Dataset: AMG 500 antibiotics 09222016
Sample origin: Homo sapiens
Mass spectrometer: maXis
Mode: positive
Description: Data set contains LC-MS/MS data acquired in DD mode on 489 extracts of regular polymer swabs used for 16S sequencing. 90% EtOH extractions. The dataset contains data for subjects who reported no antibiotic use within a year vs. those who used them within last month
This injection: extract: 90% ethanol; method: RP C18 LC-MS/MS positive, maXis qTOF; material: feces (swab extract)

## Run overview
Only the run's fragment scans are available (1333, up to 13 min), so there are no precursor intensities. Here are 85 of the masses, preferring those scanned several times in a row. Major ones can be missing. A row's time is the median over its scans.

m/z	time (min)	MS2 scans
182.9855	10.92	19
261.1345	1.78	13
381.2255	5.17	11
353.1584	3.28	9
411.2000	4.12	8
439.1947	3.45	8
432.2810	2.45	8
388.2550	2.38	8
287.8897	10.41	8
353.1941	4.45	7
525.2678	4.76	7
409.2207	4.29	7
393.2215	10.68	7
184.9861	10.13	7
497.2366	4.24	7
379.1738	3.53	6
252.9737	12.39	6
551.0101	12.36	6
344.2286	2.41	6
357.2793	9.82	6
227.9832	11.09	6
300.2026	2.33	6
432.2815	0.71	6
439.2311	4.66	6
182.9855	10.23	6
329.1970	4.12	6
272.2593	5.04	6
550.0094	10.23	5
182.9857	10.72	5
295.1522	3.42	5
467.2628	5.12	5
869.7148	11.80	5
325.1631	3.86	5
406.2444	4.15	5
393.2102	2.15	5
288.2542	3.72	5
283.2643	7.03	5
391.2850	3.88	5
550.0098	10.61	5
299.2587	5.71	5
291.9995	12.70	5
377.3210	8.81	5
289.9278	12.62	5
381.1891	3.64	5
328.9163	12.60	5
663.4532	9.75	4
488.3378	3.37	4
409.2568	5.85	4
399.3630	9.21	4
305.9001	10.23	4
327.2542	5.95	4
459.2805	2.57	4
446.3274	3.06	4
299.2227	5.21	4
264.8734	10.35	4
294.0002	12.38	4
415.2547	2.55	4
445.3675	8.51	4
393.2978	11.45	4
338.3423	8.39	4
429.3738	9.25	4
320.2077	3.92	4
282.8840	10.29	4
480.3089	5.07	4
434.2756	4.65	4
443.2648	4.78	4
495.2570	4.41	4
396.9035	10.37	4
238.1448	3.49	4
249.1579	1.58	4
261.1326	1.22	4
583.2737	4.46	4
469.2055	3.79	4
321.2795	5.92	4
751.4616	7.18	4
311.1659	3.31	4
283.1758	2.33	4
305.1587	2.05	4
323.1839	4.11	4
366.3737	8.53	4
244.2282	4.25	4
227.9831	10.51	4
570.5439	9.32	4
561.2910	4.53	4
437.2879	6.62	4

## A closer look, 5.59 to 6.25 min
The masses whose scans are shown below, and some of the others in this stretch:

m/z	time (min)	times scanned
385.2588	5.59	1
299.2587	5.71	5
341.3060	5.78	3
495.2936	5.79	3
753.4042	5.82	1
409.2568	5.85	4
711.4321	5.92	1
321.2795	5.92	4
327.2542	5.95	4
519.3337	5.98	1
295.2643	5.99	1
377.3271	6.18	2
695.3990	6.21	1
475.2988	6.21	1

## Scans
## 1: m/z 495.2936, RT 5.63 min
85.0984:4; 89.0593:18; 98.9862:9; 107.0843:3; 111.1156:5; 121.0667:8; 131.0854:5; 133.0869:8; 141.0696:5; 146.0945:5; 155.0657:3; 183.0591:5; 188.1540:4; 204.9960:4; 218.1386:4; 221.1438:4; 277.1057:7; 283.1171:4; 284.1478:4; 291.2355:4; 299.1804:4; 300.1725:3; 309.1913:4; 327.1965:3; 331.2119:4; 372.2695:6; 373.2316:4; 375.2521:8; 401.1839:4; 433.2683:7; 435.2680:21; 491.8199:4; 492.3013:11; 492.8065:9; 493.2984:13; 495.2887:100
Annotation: Low-mass fragments fit 141.0696 C11H9+, 131.0854 C10H11+, 89.0593 C4H9O2+. Commonly read as 89.0593 (polyethylene glycol unit), though other structures fit. Formula: undetermined. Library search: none.

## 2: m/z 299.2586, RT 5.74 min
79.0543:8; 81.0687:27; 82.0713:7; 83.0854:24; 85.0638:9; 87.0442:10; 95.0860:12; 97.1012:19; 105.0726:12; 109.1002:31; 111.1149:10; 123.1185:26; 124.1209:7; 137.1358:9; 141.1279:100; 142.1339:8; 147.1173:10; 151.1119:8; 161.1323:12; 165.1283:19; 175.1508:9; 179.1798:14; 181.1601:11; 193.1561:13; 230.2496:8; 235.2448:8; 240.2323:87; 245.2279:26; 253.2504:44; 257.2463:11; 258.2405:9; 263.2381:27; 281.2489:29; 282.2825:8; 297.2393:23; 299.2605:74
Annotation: Neutral losses: 2 H2O to 263.2381. Low-mass fragments fit 141.1279 C9H17O+, 97.1012 C7H13+, 95.0860 C7H11+, 87.0442 C4H7O2+, 83.0854 C6H11+, 79.0543 C6H7+. Formula: undetermined. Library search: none.

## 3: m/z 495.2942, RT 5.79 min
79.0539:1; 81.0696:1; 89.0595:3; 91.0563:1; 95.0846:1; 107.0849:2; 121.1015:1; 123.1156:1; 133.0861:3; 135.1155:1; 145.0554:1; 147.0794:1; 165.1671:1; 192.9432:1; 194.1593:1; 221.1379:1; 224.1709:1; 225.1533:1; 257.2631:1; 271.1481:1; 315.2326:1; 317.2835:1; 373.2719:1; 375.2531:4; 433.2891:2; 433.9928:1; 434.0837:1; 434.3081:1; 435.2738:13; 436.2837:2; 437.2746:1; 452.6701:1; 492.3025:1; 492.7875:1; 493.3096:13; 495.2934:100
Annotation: Ion formula probably C25H44NaO8+.
Fragment ions: 495.2934: precursor; 436.2837: C25H40O6+•; 375.2531: C23H35O4+; 373.2719: C22H38NaO3+ loss of C3H6O5; 317.2835: C22H37O+ loss of C3H7NaO7; 271.1481: C21H19+; 221.1379: C10H21O5+; 133.0861: C6H13O3+; 121.1015: C9H13+; 107.0849: C8H11+; 95.0846: C7H11+; 89.0595: C4H9O2+; 81.0696: C6H9+; 79.0539: C6H7+

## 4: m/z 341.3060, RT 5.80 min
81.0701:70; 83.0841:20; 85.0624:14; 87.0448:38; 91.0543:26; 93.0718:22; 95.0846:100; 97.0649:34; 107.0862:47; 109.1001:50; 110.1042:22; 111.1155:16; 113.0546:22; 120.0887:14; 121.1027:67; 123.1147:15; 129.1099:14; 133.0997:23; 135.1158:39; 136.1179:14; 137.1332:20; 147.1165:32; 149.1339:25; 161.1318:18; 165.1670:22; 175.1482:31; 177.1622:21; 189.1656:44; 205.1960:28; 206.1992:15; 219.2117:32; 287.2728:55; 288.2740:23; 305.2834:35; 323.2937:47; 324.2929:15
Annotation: Composition C21H41O3+; not identified further. This ion alone may not settle the call.

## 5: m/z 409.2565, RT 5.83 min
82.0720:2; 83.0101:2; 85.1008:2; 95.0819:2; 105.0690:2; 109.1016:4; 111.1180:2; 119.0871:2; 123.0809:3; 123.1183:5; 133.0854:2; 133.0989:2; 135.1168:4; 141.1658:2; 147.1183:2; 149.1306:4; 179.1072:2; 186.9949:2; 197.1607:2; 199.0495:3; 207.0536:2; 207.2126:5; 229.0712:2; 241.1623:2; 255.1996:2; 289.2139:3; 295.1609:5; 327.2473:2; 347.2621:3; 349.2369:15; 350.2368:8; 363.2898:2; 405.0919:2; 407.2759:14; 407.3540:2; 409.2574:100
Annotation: Likely formula C21H38O6 ([M+Na]+, ion C21H38NaO6+).

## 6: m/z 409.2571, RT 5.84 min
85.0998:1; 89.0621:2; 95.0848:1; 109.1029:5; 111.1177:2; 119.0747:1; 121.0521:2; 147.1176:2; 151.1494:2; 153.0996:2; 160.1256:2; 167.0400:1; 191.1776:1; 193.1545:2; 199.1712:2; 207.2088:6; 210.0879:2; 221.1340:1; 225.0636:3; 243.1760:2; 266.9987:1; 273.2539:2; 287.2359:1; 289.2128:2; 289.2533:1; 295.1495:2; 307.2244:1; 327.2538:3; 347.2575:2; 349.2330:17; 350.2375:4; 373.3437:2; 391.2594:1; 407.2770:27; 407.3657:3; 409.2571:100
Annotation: Ion formula probably C21H38NaO6+. This scan alone may not settle the call.

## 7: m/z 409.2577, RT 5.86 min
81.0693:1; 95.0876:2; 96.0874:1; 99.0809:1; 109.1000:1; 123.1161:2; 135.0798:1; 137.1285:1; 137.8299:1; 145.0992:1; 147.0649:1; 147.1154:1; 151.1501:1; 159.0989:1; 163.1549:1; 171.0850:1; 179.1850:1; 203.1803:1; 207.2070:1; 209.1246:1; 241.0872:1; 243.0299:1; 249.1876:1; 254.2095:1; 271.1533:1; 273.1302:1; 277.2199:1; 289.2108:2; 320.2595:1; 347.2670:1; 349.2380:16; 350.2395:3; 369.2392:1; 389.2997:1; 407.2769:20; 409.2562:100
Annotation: Ion formula probably C21H38NaO6+. This scan alone may not settle the call.

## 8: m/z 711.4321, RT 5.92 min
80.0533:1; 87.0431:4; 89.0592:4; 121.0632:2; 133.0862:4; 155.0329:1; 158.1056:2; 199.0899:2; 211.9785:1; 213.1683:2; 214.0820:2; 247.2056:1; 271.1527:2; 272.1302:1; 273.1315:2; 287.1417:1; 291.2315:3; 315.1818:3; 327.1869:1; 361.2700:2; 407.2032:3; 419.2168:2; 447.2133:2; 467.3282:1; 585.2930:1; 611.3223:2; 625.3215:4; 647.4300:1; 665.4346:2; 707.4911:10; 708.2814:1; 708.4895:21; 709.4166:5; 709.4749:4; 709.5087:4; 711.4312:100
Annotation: Low-mass fragments fit 133.0862 C6H13O3+, 89.0592 C4H9O2+. Commonly read as 133.0862 (polyethylene glycol unit), 89.0592 (polyethylene glycol unit), though other structures fit. Formula: undetermined. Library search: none.

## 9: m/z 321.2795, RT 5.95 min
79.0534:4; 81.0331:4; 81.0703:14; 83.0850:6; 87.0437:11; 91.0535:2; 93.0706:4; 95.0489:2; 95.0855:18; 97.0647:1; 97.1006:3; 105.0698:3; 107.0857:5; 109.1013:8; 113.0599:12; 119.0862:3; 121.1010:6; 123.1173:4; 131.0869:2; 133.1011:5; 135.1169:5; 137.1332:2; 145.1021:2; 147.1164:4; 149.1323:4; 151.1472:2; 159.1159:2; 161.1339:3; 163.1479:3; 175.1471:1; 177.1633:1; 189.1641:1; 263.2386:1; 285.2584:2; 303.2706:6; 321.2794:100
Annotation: Composition C21H37O2+; not identified further.
Fragment ions: 321.2794: precursor; 285.2584: C21H33+ loss of 2 H2O; 189.1641: C14H21+ loss of C7H16O2; 177.1633: C13H21+ loss of C8H16O2; 163.1479: C12H19+ loss of C9H18O2; 149.1323: C11H17+ loss of C10H20O2; 147.1164: C11H15+ loss of C10H22O2; 145.1021: C11H13+; 137.1332: C10H17+ loss of C11H20O2; 135.1169: C10H15+ loss of C11H22O2; 133.1011: C10H13+ loss of C11H24O2; 123.1173: C9H15+ loss of C12H22O2; 121.1010: C9H13+; 119.0862: C9H11+; 113.0599: C6H9O2+; 109.1013: C8H13+; 107.0857: C8H11+; 105.0698: C8H9+; 97.1006: C7H13+; 97.0647: C6H9O+; 95.0855: C7H11+; 95.0489: C6H7O+; 93.0706: C7H9+; 91.0535: C7H7+; 87.0437: C4H7O2+; 83.0850: C6H11+; 81.0703: C6H9+; 81.0331: C5H5O+; 79.0534: C6H7+

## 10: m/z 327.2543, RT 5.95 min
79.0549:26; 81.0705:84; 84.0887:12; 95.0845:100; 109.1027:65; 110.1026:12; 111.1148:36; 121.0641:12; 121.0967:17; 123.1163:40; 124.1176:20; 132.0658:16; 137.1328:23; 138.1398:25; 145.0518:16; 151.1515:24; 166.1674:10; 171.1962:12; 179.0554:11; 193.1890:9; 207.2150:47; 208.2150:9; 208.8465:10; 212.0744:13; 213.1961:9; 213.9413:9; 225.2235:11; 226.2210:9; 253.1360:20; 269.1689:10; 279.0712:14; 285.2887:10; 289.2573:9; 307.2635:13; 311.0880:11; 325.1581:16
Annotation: Ion formula probably C19H35O4+. Much of the strong signal is not assigned to this ion.

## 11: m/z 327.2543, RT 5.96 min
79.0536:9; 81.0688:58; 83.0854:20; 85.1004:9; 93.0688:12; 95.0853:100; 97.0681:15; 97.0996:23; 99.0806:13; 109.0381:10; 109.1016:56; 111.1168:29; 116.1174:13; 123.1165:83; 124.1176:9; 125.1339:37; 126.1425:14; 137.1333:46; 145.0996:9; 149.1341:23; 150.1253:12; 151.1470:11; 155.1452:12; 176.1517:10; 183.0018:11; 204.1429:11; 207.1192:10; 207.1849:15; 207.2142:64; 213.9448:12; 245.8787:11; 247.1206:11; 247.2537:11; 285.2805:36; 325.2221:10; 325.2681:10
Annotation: Composition C19H35O4+; not identified further.

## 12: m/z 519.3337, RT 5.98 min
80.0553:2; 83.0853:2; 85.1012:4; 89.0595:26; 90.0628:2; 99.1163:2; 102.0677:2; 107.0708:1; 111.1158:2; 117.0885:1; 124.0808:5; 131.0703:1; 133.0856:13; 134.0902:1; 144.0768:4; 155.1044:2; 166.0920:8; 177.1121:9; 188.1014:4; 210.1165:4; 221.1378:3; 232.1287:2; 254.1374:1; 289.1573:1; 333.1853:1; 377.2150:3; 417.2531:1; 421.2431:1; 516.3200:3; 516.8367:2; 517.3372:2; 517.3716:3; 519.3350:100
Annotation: Low-mass fragments fit 144.0768 C5H10N3O2+, 107.0708 C4H11O3+, 99.1163 C7H15+, 89.0595 C4H9O2+, 85.1012 C6H13+, 83.0853 C6H11+. Commonly read as 89.0595 (polyethylene glycol unit), though other structures fit. Formula: undetermined. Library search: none.

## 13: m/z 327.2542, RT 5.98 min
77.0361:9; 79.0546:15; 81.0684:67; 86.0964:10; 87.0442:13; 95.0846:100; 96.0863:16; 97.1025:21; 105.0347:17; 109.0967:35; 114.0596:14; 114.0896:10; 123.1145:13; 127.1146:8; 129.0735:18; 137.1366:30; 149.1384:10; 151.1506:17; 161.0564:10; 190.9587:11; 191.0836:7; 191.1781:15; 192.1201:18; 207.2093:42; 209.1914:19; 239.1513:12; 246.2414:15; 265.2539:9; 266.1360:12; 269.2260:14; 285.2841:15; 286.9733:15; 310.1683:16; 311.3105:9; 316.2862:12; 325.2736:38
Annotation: Ion formula probably C19H35O4+.

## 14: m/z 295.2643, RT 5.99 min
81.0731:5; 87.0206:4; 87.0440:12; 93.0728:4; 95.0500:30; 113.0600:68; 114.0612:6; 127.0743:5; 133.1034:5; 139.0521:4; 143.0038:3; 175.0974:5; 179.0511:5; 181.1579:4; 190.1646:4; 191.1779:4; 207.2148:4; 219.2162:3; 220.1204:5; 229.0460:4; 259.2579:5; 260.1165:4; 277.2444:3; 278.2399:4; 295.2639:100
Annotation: Composition C19H35O2+; not identified further. This ion alone may not settle the call.
Fragment ions: 295.2639: precursor; 181.1579: C12H21O+ loss of C7H14O; 113.0600: C6H9O2+ loss of C13H26; 95.0500: C6H7O+; 87.0440: C4H7O2+

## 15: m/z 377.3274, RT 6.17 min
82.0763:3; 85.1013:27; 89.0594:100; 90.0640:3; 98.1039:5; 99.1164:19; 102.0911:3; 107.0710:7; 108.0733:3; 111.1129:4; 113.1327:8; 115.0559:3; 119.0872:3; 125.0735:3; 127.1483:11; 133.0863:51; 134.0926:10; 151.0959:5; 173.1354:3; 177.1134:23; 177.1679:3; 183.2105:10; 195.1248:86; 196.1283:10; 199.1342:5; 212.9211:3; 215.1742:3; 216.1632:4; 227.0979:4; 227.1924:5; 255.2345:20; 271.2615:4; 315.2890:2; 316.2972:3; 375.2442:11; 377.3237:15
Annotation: Likely formula C21H44O5 ([M+H]+, ion C21H45O5+). Class: Organooxygen compounds.
Fragment ions: 377.3237: precursor; 183.2105: C13H27+ loss of C8H18O5; 151.0959: C6H15O4+; 127.1483: C9H19+; 113.1327: C8H17+; 107.0710: C4H11O3+; 99.1164: C7H15+; 85.1013: C6H13+
Ranked candidates for C21H44O5 [M+H]+: 0.43 2-[2-[2-(2-tridecoxyethoxy)ethoxy]ethoxy]ethanol, CCCCCCCCCCCCCOCCOCCOCCOCCO; 0.05 2-[2-[2-[2-(11-methyldodecoxy)ethoxy]ethoxy]ethoxy]ethanol, CC(C)CCCCCCCCCCOCCOCCOCCOCCO; 0.52 something else

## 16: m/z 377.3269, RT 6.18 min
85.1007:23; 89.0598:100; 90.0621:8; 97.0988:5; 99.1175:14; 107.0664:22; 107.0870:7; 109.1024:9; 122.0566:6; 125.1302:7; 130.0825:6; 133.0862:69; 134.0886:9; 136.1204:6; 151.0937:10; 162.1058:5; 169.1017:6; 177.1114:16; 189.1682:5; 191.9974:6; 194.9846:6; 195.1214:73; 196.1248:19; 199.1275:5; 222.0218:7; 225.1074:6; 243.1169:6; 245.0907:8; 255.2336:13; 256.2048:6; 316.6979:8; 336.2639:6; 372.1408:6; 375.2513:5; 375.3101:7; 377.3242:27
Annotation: Likely formula C21H44O5 ([M+H]+, ion C21H45O5+). Class: Organooxygen compounds. This scan alone may not settle the call.
Fragment ions: 377.3242: precursor; 99.1175: C7H15+; 85.1007: C6H13+
Ranked candidates for C21H44O5 [M+H]+: 0.43 2-[2-[2-(2-tridecoxyethoxy)ethoxy]ethoxy]ethanol, CCCCCCCCCCCCCOCCOCCOCCOCCO; 0.57 something else

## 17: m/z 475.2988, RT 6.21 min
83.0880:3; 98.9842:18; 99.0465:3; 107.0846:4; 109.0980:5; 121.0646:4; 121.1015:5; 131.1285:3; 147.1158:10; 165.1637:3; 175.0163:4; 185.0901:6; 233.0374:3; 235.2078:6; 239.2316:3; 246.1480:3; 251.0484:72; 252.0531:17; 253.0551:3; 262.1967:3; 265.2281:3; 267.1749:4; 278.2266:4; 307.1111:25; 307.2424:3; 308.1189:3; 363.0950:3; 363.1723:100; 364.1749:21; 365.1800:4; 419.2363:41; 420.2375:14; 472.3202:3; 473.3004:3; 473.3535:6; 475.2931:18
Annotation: Likely formula C28H43O4P ([M+H]+, ion C28H44O4P+). Class: Organic phosphoric acids and derivatives.
Fragment ions: 475.2931: precursor; 419.2363: C24H36O4P+ loss of C4H8; 363.1723: C20H28O4P+ loss of C8H16; 307.1111: C16H20O4P+ loss of C12H24; 267.1749: C19H23O+; 175.0163: C6H8O4P+; 121.1015: C9H13+; 121.0646: C8H9O+; 98.9842: H4O4P+
Ranked candidates for C28H43O4P [M+H]+: 0.32 bis(2,4-ditert-butylphenyl) hydrogen phosphate, CC(C)(C)c1ccc(OP(=O)(O)Oc2ccc(C(C)(C)C)cc2C(C)(C)C)c(C(C)(C)C)c1; 0.68 something else

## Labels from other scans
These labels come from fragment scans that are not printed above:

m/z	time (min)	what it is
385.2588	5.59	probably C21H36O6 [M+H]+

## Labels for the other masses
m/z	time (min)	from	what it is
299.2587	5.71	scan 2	no label
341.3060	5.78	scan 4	probably C21H41O3+
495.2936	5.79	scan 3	tentatively C25H44NaO8+
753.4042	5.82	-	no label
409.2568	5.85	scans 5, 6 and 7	probably C21H38O6 [M+Na]+
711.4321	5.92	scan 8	no label
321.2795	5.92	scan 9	C21H37O2+
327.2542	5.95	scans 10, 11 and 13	tentatively C19H35O4+ (the spectrum may be mixed)
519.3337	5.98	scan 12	no label
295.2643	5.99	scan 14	probably C19H35O2+
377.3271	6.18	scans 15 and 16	probably C21H44O5 [M+H]+
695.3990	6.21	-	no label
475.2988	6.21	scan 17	probably C28H43O4P [M+H]+